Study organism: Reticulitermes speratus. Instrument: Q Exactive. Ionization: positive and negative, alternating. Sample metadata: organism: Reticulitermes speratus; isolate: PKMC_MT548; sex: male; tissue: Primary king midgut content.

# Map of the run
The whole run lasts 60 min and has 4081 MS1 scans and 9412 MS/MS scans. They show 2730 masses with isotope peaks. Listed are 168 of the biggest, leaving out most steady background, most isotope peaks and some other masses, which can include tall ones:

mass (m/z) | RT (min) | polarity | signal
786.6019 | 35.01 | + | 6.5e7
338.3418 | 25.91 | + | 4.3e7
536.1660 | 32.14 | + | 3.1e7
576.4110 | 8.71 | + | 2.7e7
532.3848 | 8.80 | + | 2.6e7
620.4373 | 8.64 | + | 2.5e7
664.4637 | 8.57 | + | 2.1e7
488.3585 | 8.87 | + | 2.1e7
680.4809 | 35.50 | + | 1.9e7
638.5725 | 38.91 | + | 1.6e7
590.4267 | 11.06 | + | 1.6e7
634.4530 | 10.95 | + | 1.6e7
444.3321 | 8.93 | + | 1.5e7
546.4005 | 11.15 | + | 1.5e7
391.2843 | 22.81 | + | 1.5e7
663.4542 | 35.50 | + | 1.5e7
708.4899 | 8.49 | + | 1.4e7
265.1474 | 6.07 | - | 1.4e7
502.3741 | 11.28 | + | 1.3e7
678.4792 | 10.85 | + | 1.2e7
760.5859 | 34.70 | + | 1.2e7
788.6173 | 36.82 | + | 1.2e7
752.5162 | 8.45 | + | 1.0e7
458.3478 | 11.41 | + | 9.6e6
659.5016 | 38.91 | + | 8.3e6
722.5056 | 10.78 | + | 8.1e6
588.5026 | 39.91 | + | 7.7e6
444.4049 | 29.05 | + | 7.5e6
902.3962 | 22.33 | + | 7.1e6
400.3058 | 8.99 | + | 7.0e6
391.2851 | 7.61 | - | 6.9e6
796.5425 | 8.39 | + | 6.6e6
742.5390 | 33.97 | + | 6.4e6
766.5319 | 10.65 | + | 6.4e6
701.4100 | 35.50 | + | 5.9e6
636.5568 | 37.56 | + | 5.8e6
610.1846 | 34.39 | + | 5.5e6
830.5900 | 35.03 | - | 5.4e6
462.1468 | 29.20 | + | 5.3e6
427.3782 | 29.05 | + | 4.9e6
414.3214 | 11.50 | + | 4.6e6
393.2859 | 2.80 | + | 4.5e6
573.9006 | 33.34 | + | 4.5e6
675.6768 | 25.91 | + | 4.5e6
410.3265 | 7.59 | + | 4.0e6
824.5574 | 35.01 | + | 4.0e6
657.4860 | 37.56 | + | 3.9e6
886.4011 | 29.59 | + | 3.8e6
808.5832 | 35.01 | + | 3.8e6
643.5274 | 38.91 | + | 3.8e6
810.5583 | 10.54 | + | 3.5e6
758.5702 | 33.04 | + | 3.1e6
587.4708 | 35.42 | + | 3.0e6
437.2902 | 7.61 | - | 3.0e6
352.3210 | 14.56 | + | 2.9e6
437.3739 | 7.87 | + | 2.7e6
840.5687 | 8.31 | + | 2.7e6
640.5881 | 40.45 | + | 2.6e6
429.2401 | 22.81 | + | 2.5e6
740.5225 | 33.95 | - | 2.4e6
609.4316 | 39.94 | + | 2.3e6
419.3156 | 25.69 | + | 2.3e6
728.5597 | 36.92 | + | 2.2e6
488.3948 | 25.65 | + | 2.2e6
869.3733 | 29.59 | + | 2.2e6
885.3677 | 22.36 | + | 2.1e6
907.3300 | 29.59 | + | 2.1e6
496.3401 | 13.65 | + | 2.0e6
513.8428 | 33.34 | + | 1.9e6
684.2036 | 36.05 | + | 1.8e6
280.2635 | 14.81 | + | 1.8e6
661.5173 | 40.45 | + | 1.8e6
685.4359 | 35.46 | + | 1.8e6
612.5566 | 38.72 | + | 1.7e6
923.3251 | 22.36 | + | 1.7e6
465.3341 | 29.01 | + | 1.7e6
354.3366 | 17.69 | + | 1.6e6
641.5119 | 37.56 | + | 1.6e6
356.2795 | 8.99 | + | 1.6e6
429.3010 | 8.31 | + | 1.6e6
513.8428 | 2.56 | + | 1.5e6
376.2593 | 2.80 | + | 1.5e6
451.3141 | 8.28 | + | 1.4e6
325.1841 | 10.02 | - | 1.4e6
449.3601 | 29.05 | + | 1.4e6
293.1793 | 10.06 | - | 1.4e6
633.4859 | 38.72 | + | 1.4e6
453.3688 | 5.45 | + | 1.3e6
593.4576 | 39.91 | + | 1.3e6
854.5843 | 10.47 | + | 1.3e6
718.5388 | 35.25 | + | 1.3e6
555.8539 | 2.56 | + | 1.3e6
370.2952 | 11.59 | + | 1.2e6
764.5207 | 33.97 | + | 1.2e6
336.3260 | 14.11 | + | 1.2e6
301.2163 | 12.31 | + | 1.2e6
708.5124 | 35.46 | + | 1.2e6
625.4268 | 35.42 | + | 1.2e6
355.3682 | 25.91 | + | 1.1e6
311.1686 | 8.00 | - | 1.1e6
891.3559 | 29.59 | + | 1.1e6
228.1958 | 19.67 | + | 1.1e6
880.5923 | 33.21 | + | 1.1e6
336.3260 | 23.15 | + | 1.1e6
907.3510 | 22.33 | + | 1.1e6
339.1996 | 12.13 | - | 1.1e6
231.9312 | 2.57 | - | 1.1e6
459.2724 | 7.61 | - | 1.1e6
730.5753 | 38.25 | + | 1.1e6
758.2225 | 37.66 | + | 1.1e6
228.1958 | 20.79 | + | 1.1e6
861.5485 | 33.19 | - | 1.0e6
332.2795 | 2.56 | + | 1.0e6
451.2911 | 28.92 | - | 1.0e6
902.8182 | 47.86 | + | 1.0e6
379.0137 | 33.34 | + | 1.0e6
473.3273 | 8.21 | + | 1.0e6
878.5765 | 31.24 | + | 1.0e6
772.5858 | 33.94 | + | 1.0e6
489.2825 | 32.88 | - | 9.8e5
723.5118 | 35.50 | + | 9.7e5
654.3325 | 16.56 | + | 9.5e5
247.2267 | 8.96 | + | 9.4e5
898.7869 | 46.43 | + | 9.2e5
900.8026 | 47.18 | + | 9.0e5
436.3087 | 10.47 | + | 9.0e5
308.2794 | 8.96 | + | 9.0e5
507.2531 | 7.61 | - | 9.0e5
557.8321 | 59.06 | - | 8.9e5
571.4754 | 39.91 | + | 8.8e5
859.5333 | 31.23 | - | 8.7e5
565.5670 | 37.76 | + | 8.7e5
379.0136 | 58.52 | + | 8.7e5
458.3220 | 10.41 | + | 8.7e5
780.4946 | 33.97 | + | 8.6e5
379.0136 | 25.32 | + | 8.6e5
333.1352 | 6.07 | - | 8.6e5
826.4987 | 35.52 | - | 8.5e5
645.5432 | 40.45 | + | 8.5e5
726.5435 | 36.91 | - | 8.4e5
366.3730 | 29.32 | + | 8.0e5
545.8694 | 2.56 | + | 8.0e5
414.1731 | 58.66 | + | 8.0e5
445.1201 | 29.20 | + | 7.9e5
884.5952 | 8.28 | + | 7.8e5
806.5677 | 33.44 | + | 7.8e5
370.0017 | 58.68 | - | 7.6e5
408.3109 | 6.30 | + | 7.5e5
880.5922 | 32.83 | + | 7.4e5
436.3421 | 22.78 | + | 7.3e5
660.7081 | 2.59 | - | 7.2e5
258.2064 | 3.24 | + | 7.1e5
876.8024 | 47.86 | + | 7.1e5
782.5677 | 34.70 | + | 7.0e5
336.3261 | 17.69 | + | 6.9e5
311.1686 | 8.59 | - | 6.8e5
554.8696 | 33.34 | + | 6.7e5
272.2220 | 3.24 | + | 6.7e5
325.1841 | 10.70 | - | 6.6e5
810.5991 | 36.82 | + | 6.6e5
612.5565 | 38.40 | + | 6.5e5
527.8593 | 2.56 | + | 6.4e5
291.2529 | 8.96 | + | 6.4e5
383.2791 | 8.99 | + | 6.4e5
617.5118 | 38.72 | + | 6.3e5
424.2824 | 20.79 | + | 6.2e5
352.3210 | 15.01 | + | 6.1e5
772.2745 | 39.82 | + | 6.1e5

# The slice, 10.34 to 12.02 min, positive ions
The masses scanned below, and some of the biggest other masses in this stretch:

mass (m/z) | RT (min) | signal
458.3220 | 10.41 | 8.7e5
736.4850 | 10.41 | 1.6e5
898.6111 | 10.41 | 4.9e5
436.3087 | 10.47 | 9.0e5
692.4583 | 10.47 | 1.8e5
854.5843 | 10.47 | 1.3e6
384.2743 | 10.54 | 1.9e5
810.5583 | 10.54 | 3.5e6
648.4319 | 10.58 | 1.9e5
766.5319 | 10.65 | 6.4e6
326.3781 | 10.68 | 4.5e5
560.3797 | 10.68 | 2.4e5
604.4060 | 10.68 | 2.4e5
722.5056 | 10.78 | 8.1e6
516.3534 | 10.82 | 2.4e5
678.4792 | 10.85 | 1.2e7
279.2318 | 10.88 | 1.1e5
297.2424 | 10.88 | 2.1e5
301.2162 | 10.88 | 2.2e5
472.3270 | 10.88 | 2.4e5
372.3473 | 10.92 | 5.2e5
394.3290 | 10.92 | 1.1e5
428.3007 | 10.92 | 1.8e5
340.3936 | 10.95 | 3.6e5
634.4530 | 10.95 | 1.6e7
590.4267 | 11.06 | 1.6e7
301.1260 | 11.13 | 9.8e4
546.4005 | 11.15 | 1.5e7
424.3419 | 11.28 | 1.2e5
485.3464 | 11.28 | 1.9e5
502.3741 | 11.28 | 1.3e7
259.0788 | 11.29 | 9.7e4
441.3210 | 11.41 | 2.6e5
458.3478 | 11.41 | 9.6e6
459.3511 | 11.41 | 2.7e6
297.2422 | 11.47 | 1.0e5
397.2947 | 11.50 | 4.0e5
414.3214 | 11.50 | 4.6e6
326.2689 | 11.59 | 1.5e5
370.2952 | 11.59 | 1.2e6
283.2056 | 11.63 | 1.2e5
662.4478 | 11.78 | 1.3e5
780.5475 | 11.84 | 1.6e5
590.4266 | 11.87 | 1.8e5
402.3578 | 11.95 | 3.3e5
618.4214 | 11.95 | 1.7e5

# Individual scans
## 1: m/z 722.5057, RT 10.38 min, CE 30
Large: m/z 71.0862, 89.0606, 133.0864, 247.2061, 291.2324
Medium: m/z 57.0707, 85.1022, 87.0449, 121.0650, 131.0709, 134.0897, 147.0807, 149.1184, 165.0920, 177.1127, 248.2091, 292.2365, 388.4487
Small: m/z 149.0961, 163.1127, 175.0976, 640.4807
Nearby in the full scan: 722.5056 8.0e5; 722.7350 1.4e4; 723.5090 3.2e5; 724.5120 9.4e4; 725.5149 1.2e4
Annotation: [M+NH4]+ of C37H68O12; a weak lead is CCCCCCCCCc1ccc(OCCOCCOCCOCCOCCOCCOCCOCCOCCOCCOCCO)cc1 or something close to it. Class: Phenol ethers.
Chance of each structure for C37H68O12 [M+NH4]+: 37% CCCCCCCCCc1ccc(OCCOCCOCCOCCOCCOCCOCCOCCOCCOCCOCCO)cc1; 11% CCCCCCC(C)(C)c1ccc(OCCOCCOCCOCCOCCOCCOCCOCCOCCOCCOCCO)cc1; 6% CCC(C)CCC(CC)c1ccc(OCCOCCOCCOCCOCCOCCOCCOCCOCCOCCOCCO)cc1; 46% none of these
Annotated peaks: 57.0707 C4H9+; 71.0862 C5H11+; 85.1022 C6H13+; 87.0449 C4H7O2+; 89.0606 C4H9O2+; 121.0650 C8H9O+; 131.0709 C6H11O3+; 133.0864 C6H13O3+; 147.0807 C10H11O+; 149.0961 C10H13O+; 149.1184 C7H17O3+; 163.1127 C11H15O+; 165.0920 C10H13O2+; 175.0976 C8H15O4+; 177.1127 C8H17O4+; 247.2061 C17H27O+; 291.2324 C19H31O2+; 640.4807 C36H66NO8+

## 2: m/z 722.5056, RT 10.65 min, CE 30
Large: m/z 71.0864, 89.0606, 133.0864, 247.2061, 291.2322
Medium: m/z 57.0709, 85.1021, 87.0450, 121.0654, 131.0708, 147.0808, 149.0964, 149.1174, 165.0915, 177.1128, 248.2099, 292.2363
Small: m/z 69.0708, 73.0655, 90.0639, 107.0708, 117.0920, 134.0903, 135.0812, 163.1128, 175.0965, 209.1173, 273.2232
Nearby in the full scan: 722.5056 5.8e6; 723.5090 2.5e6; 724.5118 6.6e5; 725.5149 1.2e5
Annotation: [M+NH4]+ of C37H68O12; a weak lead is CCCCCCCCCc1ccc(OCCOCCOCCOCCOCCOCCOCCOCCOCCOCCOCCO)cc1 or something close to it. Class: Phenol ethers.
Chance of each structure for C37H68O12 [M+NH4]+: 37% CCCCCCCCCc1ccc(OCCOCCOCCOCCOCCOCCOCCOCCOCCOCCOCCO)cc1; 11% CCCCCCC(C)(C)c1ccc(OCCOCCOCCOCCOCCOCCOCCOCCOCCOCCOCCO)cc1; 6% CCC(C)CCC(CC)c1ccc(OCCOCCOCCOCCOCCOCCOCCOCCOCCOCCOCCO)cc1; 46% none of these
Annotated peaks: 57.0709 C4H9+; 71.0864 C5H11+; 85.1021 C6H13+; 87.0450 C4H7O2+; 89.0606 C4H9O2+; 121.0654 C8H9O+; 131.0708 C6H11O3+; 133.0864 C6H13O3+; 147.0808 C10H11O+; 149.0964 C10H13O+; 149.1174 C7H17O3+; 165.0915 C10H13O2+; 177.1128 C8H17O4+; 247.2061 C17H27O+; 291.2322 C19H31O2+

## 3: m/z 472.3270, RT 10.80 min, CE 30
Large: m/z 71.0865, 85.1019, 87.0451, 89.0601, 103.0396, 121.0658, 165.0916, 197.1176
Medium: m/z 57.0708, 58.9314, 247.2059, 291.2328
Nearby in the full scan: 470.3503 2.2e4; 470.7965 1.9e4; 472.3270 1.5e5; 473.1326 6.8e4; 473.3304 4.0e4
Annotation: [M+NH4]+ of C25H42O7; a weak lead is CCCCCCCCCc1ccc(OCCOCCOCCOCCOCC(=O)O)cc1 or something close to it.
Chance of each structure for C25H42O7 [M+NH4]+: 32% CCCCCCCCCc1ccc(OCCOCCOCCOCCOCC(=O)O)cc1; 68% none of these
Annotated peaks: 57.0708 C4H9+; 71.0865 C5H11+; 85.1019 C6H13+; 87.0451 C4H7O2+; 103.0396 C4H7O3+; 121.0658 C8H9O+; 165.0916 C10H13O2+; 197.1176 C11H17O3+; 247.2059 C17H27O+; 291.2328 C19H31O2+

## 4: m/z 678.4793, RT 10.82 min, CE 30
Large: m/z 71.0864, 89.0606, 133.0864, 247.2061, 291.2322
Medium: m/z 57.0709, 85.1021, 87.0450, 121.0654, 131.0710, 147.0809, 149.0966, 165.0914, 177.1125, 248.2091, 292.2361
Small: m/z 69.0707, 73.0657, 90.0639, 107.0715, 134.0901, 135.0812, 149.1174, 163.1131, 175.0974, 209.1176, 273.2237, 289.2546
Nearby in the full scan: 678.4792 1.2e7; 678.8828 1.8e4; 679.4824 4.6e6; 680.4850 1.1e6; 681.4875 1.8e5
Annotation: [M+NH4]+ of C35H64O11; a weak lead is CCCCCCCCCc1ccc(OCCOCCOCCOCCOCCOCCOCCOCCOCCOCCO)cc1 or something close to it.
Chance of each structure for C35H64O11 [M+NH4]+: 17% CCCCCCCCCc1ccc(OCCOCCOCCOCCOCCOCCOCCOCCOCCOCCO)cc1; 14% CCCCCCC(C)(C)c1ccc(OCCOCCOCCOCCOCCOCCOCCOCCOCCOCCO)cc1; 6% CC(C)CC(C)CC(C)c1ccc(OCCOCCOCCOCCOCCOCCOCCOCCOCCOCCO)cc1; 63% none of these
Annotated peaks: 57.0709 C4H9+; 71.0864 C5H11+; 85.1021 C6H13+; 87.0450 C4H7O2+; 89.0606 C4H9O2+; 121.0654 C8H9O+; 131.0710 C6H11O3+; 133.0864 C6H13O3+; 147.0809 C10H11O+; 149.0966 C10H13O+; 149.1174 C7H17O3+; 165.0914 C10H13O2+; 177.1125 C8H17O4+; 209.1176 C12H17O3+; 247.2061 C17H27O+; 291.2322 C19H31O2+

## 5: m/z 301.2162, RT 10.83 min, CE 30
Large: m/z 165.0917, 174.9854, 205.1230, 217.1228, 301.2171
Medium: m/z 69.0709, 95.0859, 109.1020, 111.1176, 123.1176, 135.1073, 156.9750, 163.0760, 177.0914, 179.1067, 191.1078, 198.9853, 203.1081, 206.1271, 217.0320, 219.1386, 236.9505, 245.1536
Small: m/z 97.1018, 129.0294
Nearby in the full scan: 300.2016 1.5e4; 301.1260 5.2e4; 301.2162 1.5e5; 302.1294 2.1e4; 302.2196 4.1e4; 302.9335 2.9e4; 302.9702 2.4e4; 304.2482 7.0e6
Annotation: Best ion formula, uncertain: C20H29O2+.
Annotated peaks: 69.0709 C5H9+; 95.0859 C7H11+; 97.1018 C7H13+; 109.1020 C8H13+; 111.1176 C8H15+; 123.1176 C9H15+; 163.0760 C10H11O2+; 165.0917 C10H13O2+; 177.0914 C11H13O2+; 179.1067 C11H15O2+; 191.1078 C12H15O2+; 203.1081 C13H15O2+ (loss of C7H14); 205.1230 C13H17O2+ (loss of C7H12); 217.1228 C14H17O2+ (loss of C6H12); 219.1386 C14H19O2+ (loss of C6H10); 245.1536 C16H21O2+ (loss of C4H8); 301.2171 C20H29O2+ (precursor)

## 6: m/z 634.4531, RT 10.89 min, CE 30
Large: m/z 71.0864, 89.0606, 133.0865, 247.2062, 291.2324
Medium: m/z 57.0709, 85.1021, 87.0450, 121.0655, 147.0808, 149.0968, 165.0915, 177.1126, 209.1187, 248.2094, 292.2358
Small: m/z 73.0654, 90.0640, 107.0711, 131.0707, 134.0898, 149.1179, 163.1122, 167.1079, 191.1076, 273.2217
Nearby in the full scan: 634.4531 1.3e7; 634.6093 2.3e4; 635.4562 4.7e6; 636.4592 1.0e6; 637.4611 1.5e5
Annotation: Level 2: Nonoxynol-9 | C33H60O10 | [M+NH4]+ | CCCCCCCCCc1ccc(OCCOCCOCCOCCOCCOCCOCCOCCOCCO)cc1.
Annotated peaks: 57.0709 C4H9+ (piece *CCCC); 71.0864 C5H11+ (piece *CCCCC); 85.1021 C6H13+ (piece *CCCCCC); 87.0450 C4H7O2+; 89.0606 C4H9O2+ (piece *CCOCCO); 107.0711 C4H11O3+ (piece *OCCOCCO); 121.0655 C8H9O+; 131.0707 C6H11O3+; 133.0865 C6H13O3+ (piece *CCOCCOCCO); 147.0808 C10H11O+; 149.0968 C10H13O+; 163.1122 C11H15O+; 165.0915 C10H13O2+; 177.1126 C8H17O4+ (piece *CCOCCOCCOCCO); 191.1076 C12H15O2+; 209.1187 C12H17O3+; 247.2062 C17H27O+ (piece *CCOc1ccc(CCCCCCCCC)cc1); 273.2217 C19H29O+; 291.2324 C19H31O2+ (piece *CCOCCOc1ccc(CCCCCCCCC)cc1)

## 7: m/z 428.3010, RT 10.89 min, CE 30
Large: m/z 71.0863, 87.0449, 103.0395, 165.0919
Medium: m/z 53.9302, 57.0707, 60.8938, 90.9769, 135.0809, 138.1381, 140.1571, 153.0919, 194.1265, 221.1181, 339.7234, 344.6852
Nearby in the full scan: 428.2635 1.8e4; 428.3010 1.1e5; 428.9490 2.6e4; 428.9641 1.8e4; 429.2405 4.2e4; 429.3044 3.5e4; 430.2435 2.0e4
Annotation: Not annotated.

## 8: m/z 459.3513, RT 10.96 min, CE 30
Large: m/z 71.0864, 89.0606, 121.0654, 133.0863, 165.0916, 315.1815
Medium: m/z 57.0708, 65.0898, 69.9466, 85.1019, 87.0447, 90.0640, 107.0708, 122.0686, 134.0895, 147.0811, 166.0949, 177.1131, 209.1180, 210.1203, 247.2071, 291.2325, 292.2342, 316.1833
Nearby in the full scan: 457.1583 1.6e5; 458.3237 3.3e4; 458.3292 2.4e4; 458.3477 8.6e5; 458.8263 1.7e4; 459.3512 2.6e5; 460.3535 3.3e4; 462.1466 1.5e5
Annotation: [M+NH4]+ of C25H44O6; a weak lead is CCCCCCCCCc1ccc(OCCOCCOCCOCCOCCO)cc1 or something close to it. What was isolated is the M+1 isotope of that ion.

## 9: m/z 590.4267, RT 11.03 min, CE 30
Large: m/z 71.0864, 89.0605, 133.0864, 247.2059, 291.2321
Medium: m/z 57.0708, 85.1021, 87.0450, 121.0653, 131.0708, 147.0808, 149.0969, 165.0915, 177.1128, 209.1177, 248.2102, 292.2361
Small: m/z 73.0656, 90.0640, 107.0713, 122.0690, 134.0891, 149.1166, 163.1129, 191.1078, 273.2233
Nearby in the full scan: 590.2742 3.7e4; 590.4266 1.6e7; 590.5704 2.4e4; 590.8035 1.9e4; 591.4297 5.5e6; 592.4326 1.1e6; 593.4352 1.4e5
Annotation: [M+NH4]+ of C31H56O9; a weak lead is CCCCCCCCCc1ccc(OCCOCCOCCOCCOCCOCCOCCOCCO)cc1 or something close to it. Class: Phenol ethers.
Chance of each structure for C31H56O9 [M+NH4]+: 33% CCCCCCCCCc1ccc(OCCOCCOCCOCCOCCOCCOCCOCCO)cc1; 7% CCCCCCC(C)(C)c1ccc(OCCOCCOCCOCCOCCOCCOCCOCCO)cc1; 3% CCC(C)CCC(CC)c1ccc(OCCOCCOCCOCCOCCOCCOCCOCCO)cc1; 57% none of these
Annotated peaks: 57.0708 C4H9+; 71.0864 C5H11+; 85.1021 C6H13+; 87.0450 C4H7O2+; 121.0653 C8H9O+; 131.0708 C6H11O3+; 147.0808 C10H11O+; 149.0969 C10H13O+; 165.0915 C10H13O2+; 209.1177 C12H17O3+; 247.2059 C17H27O+; 291.2321 C19H31O2+

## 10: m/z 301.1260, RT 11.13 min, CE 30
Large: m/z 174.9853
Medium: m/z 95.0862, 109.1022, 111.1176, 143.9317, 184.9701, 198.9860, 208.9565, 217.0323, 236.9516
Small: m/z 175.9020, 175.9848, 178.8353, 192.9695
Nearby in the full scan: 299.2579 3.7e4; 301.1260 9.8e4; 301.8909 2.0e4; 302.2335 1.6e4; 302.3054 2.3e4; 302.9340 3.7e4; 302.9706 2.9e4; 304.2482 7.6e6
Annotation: Ranked ion formulas (unconfirmed): C18H21O2S+ 0.24; C12H22NaO7+ 0.13.

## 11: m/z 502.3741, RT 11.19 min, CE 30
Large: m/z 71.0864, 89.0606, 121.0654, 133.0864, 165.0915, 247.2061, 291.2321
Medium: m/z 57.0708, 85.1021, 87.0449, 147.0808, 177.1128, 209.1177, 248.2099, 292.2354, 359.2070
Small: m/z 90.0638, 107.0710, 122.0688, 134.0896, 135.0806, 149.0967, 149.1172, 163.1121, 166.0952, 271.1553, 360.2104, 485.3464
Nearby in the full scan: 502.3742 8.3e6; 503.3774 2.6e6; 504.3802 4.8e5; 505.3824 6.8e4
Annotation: Likely formula C27H48O7 ([M+NH4]+, ion C27H52NO7+). Class: Benzene and substituted derivatives.
Chance of each structure for C27H48O7 [M+NH4]+: 21% CCCCCCC(C)(C)c1ccc(OCCOCCOCCOCCOCCOCCO)cc1; 14% CCCCCCCCCc1ccc(OCCOCCOCCOCCOCCOCCO)cc1; 65% none of these
Annotated peaks: 57.0708 C4H9+; 71.0864 C5H11+; 85.1021 C6H13+; 87.0449 C4H7O2+; 121.0654 C8H9O+; 147.0808 C10H11O+; 149.0967 C10H13O+; 149.1172 C7H17O3+; 165.0915 C10H13O2+; 209.1177 C12H17O3+; 247.2061 C17H27O+; 359.2070 C18H31O7+

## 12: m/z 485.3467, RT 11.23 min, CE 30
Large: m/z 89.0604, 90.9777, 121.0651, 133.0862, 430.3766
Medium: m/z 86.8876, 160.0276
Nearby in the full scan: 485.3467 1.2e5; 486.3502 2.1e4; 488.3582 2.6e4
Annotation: Appears at about the same time as scan 11, and the two masses fit one molecule, C27H48O7, as [M+NH4]+ there and [M+H]+ here. [M+H]+ of C27H48O7; a weak lead is CCCCCCCCCc1ccc(OCCOCCOCCOCCOCCOCCO)cc1 or something close to it. This ion alone may not settle the call.
Annotated peaks: 121.0651 C8H9O+

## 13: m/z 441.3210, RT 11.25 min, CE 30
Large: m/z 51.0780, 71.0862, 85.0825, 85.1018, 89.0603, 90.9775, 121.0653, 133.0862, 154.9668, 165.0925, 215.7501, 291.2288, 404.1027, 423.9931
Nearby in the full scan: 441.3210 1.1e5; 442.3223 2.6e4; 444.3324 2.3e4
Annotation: Best ion formula, uncertain: C25H45O6+.
Chance of each structure for C25H44O6 [M+H]+: 39% CCCCCCCCCc1ccc(OCCOCCOCCOCCOCCO)cc1; 61% none of these
Annotated peaks: 71.0862 C5H11+; 85.1018 C6H13+; 121.0653 C8H9O+; 165.0925 C10H13O2+

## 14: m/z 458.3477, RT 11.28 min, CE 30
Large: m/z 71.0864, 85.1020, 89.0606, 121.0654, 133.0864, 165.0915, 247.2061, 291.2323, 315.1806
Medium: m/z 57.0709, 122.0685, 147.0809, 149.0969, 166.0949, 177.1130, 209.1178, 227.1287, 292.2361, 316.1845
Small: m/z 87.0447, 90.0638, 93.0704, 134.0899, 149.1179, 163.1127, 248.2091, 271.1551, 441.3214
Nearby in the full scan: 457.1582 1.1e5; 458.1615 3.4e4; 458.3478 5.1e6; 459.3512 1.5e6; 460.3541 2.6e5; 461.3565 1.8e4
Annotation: Likely formula C25H44O6 ([M+NH4]+, ion C25H48NO6+).
Chance of each structure for C25H44O6 [M+NH4]+: 28% CCCCCCC(C)(C)c1ccc(OCCOCCOCCOCCOCCO)cc1; 14% CCCCCCCCCc1ccc(OCCOCCOCCOCCOCCO)cc1; 58% none of these
Annotated peaks: 57.0709 C4H9+; 71.0864 C5H11+; 85.1020 C6H13+; 87.0447 C4H7O2+; 121.0654 C8H9O+; 147.0809 C10H11O+; 149.0969 C10H13O+; 149.1179 C7H17O3+; 165.0915 C10H13O2+; 209.1178 C12H17O3+; 227.1287 C12H19O4+; 247.2061 C17H27O+; 271.1551 C14H23O5+; 315.1806 C16H27O6+; 441.3214 C25H45O6+ (loss of NH3)

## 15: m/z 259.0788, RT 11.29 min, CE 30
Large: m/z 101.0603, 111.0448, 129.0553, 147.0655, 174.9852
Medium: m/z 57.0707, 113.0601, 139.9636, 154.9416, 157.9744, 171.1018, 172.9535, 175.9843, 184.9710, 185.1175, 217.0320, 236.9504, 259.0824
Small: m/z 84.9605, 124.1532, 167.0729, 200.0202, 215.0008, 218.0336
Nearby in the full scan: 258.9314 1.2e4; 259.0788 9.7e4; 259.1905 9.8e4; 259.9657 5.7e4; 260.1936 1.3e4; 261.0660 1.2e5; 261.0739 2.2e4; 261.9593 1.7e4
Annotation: Ranked ion formulas (unconfirmed): C9H16NaO7+ 0.27. The spectrum may be mixed.

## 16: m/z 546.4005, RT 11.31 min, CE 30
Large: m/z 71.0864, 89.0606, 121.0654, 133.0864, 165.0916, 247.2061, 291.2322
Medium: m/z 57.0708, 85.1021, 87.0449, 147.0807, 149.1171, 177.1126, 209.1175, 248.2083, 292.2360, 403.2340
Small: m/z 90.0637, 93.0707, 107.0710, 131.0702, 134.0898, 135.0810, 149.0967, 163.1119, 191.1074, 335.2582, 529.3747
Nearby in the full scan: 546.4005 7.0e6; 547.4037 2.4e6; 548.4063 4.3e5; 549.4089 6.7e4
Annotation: [M+NH4]+ of C29H52O8; a weak lead is CCCCCCCCCc1ccc(OCCOCCOCCOCCOCCOCCOCCO)cc1 or something close to it. Class: Benzene and substituted derivatives.
Chance of each structure for C29H52O8 [M+NH4]+: 22% CCCCCCCCCc1ccc(OCCOCCOCCOCCOCCOCCOCCO)cc1; 18% CCCCCCC(C)(C)c1ccc(OCCOCCOCCOCCOCCOCCOCCO)cc1; 60% none of these
Annotated peaks: 57.0708 C4H9+; 71.0864 C5H11+; 85.1021 C6H13+; 87.0449 C4H7O2+; 121.0654 C8H9O+; 147.0807 C10H11O+; 149.1171 C7H17O3+; 163.1119 C11H15O+; 165.0916 C10H13O2+; 209.1175 C12H17O3+; 247.2061 C17H27O+; 291.2322 C19H31O2+; 403.2340 C20H35O8+

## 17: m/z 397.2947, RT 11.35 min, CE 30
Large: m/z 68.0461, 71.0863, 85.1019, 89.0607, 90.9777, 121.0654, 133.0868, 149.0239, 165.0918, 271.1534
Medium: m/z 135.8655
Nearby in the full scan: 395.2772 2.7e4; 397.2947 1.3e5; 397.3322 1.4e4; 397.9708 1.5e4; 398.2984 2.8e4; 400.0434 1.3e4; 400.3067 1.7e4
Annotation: Likely formula C23H40O5 ([M+H]+, ion C23H41O5+).
Chance of each structure for C23H40O5 [M+H]+: 17% CCCCCCC(C)(C)c1ccc(OCCOCCOCCOCCO)cc1; 15% nonoxynol 4, CCCCCCCCCc1ccc(OCCOCCOCCOCCO)cc1; 68% none of these
Annotated peaks: 71.0863 C5H11+; 85.1019 C6H13+; 121.0654 C8H9O+; 149.0239 C8H5O3+; 165.0918 C10H13O2+

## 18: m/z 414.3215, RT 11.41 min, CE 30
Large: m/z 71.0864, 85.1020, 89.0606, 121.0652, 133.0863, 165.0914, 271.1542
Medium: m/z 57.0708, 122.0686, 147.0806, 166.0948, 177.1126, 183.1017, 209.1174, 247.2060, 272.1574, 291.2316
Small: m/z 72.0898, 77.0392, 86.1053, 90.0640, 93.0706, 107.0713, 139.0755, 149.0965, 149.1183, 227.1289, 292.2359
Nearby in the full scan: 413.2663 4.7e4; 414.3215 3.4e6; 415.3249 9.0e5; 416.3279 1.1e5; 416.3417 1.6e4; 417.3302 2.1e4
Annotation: Elutes with scan 17, and together they fit one molecule, C23H40O5, as [M+H]+ there and [M+NH4]+ here. [M+NH4]+ of C23H40O5; a weak lead is nonoxynol 4, CCCCCCCCCc1ccc(OCCOCCOCCOCCO)cc1 or something close to it.
Annotated peaks: 57.0708 C4H9+; 71.0864 C5H11+; 85.1020 C6H13+; 121.0652 C8H9O+; 147.0806 C10H11O+; 149.1183 C7H17O3+; 165.0914 C10H13O2+; 183.1017 C10H15O3+; 209.1174 C12H17O3+; 227.1289 C12H19O4+; 271.1542 C14H23O5+

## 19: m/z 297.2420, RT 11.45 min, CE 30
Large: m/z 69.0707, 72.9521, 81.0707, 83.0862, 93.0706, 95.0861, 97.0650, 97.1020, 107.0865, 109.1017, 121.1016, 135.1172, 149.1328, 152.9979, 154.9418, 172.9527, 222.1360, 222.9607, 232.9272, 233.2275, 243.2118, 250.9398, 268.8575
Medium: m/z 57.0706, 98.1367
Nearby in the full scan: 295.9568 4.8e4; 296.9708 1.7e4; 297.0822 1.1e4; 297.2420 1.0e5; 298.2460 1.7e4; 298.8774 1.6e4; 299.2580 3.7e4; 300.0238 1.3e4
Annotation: Best ion formula, uncertain: C18H33O3+.
Annotated peaks: 57.0706 C4H9+; 69.0707 C5H9+; 81.0707 C6H9+; 83.0862 C6H11+; 93.0706 C7H9+; 95.0861 C7H11+; 97.0650 C6H9O+; 97.1020 C7H13+; 107.0865 C8H11+; 109.1017 C8H13+; 121.1016 C9H13+; 135.1172 C10H15+; 149.1328 C11H17+; 233.2275 C17H29+ (loss of CH2O2 + H2O); 243.2118 C18H27+ (loss of 3 H2O)

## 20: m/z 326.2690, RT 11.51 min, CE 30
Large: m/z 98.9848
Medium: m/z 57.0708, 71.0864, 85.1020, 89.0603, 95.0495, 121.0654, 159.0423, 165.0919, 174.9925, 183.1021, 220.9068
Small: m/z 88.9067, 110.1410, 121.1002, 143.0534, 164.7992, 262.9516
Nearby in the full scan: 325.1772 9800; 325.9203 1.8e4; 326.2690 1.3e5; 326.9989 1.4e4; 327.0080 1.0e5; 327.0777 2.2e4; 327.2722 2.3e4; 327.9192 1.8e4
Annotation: Best ion formula, uncertain: C19H36NO3+. The call may need more than this one scan. Some main peaks are unassigned, so the spectrum may be mixed. The spectrum may be mixed.

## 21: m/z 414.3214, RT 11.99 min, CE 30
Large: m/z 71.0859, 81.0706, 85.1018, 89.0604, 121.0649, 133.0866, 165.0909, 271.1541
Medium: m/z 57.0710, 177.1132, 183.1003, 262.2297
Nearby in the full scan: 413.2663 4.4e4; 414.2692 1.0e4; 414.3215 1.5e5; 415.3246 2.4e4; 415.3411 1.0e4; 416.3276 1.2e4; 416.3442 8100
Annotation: This mass peaks at the same time as that of scan 17, and the two masses fit one molecule, C23H40O5, as [M+H]+ there and [M+NH4]+ here. [M+NH4]+ of C23H40O5; a weak lead is nonoxynol 4, CCCCCCCCCc1ccc(OCCOCCOCCOCCO)cc1 or something close to it.
Annotated peaks: 57.0710 C4H9+; 71.0859 C5H11+; 81.0706 C6H9+; 85.1018 C6H13+; 121.0649 C8H9O+; 165.0909 C10H13O2+; 262.2297 C18H30O+•; 271.1541 C14H23O5+

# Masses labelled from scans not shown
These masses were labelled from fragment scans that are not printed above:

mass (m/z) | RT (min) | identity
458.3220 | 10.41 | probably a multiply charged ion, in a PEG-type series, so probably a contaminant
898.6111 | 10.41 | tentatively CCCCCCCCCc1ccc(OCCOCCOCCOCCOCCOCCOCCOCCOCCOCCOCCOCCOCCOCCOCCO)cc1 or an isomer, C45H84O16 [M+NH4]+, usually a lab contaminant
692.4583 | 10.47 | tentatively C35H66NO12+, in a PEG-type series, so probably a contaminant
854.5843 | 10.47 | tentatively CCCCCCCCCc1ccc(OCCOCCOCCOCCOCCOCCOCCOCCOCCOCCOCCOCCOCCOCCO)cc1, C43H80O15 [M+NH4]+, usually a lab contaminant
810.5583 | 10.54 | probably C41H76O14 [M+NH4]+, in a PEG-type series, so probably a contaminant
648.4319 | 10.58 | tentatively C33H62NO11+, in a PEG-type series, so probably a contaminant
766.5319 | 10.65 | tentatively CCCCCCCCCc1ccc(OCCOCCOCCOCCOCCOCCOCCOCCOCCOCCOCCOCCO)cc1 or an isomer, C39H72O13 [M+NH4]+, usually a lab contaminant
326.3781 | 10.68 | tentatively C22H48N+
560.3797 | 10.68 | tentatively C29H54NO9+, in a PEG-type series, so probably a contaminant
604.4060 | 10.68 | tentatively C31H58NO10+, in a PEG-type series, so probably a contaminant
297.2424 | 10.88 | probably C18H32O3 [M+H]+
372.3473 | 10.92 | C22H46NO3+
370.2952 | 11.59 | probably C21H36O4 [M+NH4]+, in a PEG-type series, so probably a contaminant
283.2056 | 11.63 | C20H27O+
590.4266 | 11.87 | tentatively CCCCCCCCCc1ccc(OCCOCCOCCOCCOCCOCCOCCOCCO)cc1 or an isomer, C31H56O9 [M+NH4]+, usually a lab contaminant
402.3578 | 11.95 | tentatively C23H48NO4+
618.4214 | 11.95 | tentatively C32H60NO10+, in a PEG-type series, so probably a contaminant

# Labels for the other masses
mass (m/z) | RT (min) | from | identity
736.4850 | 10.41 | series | likely a PEG-type polymer or detergent, one of a series with steps of C2H4O
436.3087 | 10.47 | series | likely a PEG-type polymer or detergent, one of a series with steps of C2H4O
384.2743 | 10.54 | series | likely a PEG-type polymer or detergent, one of a series with steps of C2H4O
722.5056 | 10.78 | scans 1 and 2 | tentatively CCCCCCCCCc1ccc(OCCOCCOCCOCCOCCOCCOCCOCCOCCOCCOCCO)cc1 or an isomer, C37H68O12 [M+NH4]+, usually a lab contaminant
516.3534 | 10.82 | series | likely a PEG-type polymer or detergent, one of a series with steps of C2H4O
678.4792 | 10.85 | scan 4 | tentatively CCCCCCCCCc1ccc(OCCOCCOCCOCCOCCOCCOCCOCCOCCOCCO)cc1 or an isomer, C35H64O11 [M+NH4]+, usually a lab contaminant
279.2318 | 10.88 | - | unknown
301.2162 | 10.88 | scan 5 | tentatively C20H29O2+
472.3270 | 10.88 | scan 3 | tentatively CCCCCCCCCc1ccc(OCCOCCOCCOCCOCC(=O)O)cc1 or an isomer, C25H42O7 [M+NH4]+, usually a lab contaminant
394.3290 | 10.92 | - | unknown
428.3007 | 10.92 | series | likely a PEG-type polymer or detergent, one of a series with steps of C2H4O
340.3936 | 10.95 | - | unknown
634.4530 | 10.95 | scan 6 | putatively Nonoxynol-9, C33H60O10 [M+NH4]+, usually a lab contaminant
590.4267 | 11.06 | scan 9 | tentatively CCCCCCCCCc1ccc(OCCOCCOCCOCCOCCOCCOCCOCCO)cc1 or an isomer, C31H56O9 [M+NH4]+, usually a lab contaminant
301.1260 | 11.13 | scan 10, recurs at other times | unknown (perhaps background, or a peak's tail)
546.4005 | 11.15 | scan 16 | tentatively CCCCCCCCCc1ccc(OCCOCCOCCOCCOCCOCCOCCO)cc1 or an isomer, C29H52O8 [M+NH4]+, usually a lab contaminant
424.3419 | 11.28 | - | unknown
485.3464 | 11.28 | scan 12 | tentatively CCCCCCCCCc1ccc(OCCOCCOCCOCCOCCOCCO)cc1 or an isomer, C27H48O7 [M+H]+, usually a lab contaminant
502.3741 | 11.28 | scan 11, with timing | probably [M+NH4]+ of the molecule that gives 485.3464 (tentatively CCCCCCCCCc1ccc(OCCOCCOCCOCCOCCOCCO)cc1 or an isomer), usually a lab contaminant
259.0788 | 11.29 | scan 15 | unknown
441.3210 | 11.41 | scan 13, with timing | probably [M+H]+ of the molecule that gives 458.3478 (C25H44O6), in a PEG-type series, so probably a contaminant
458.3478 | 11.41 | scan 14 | probably C25H44O6 [M+NH4]+, in a PEG-type series, so probably a contaminant
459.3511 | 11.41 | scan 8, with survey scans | probably an isotope peak of 458.3478
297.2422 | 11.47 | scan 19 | tentatively C18H33O3+
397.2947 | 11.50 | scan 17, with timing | probably [M+H]+ of the molecule that gives 414.3214 (tentatively nonoxynol 4 or an isomer), usually a lab contaminant
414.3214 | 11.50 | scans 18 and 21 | tentatively nonoxynol 4 or an isomer, C23H40O5 [M+NH4]+, usually a lab contaminant
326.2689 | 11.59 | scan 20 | tentatively C19H36NO3+ (the spectrum may be mixed), in a PEG-type series, so probably a contaminant
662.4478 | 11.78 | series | likely a PEG-type polymer or detergent, one of a series with steps of C2H4O
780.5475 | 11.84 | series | likely a PEG-type polymer or detergent, one of a series with steps of C2H4O

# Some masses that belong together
- At 11.28 min, 2 masses probably come from one molecule, tentatively CCCCCCCCCc1ccc(OCCOCCOCCOCCOCCOCCO)cc1 or an isomer (C27H48O7), usually a lab contaminant: 485.3464 [M+H]+ and 502.3741 [M+NH4]+.
- At 11.41 min, 2 masses probably come from one molecule, C25H44O6, in a PEG-type series, so probably a contaminant: 458.3478 [M+NH4]+ and 441.3210 [M+H]+.
- At 11.50 min, 2 masses probably come from one molecule, tentatively nonoxynol 4 or an isomer (C23H40O5), usually a lab contaminant: 414.3214 [M+NH4]+ and 397.2947 [M+H]+.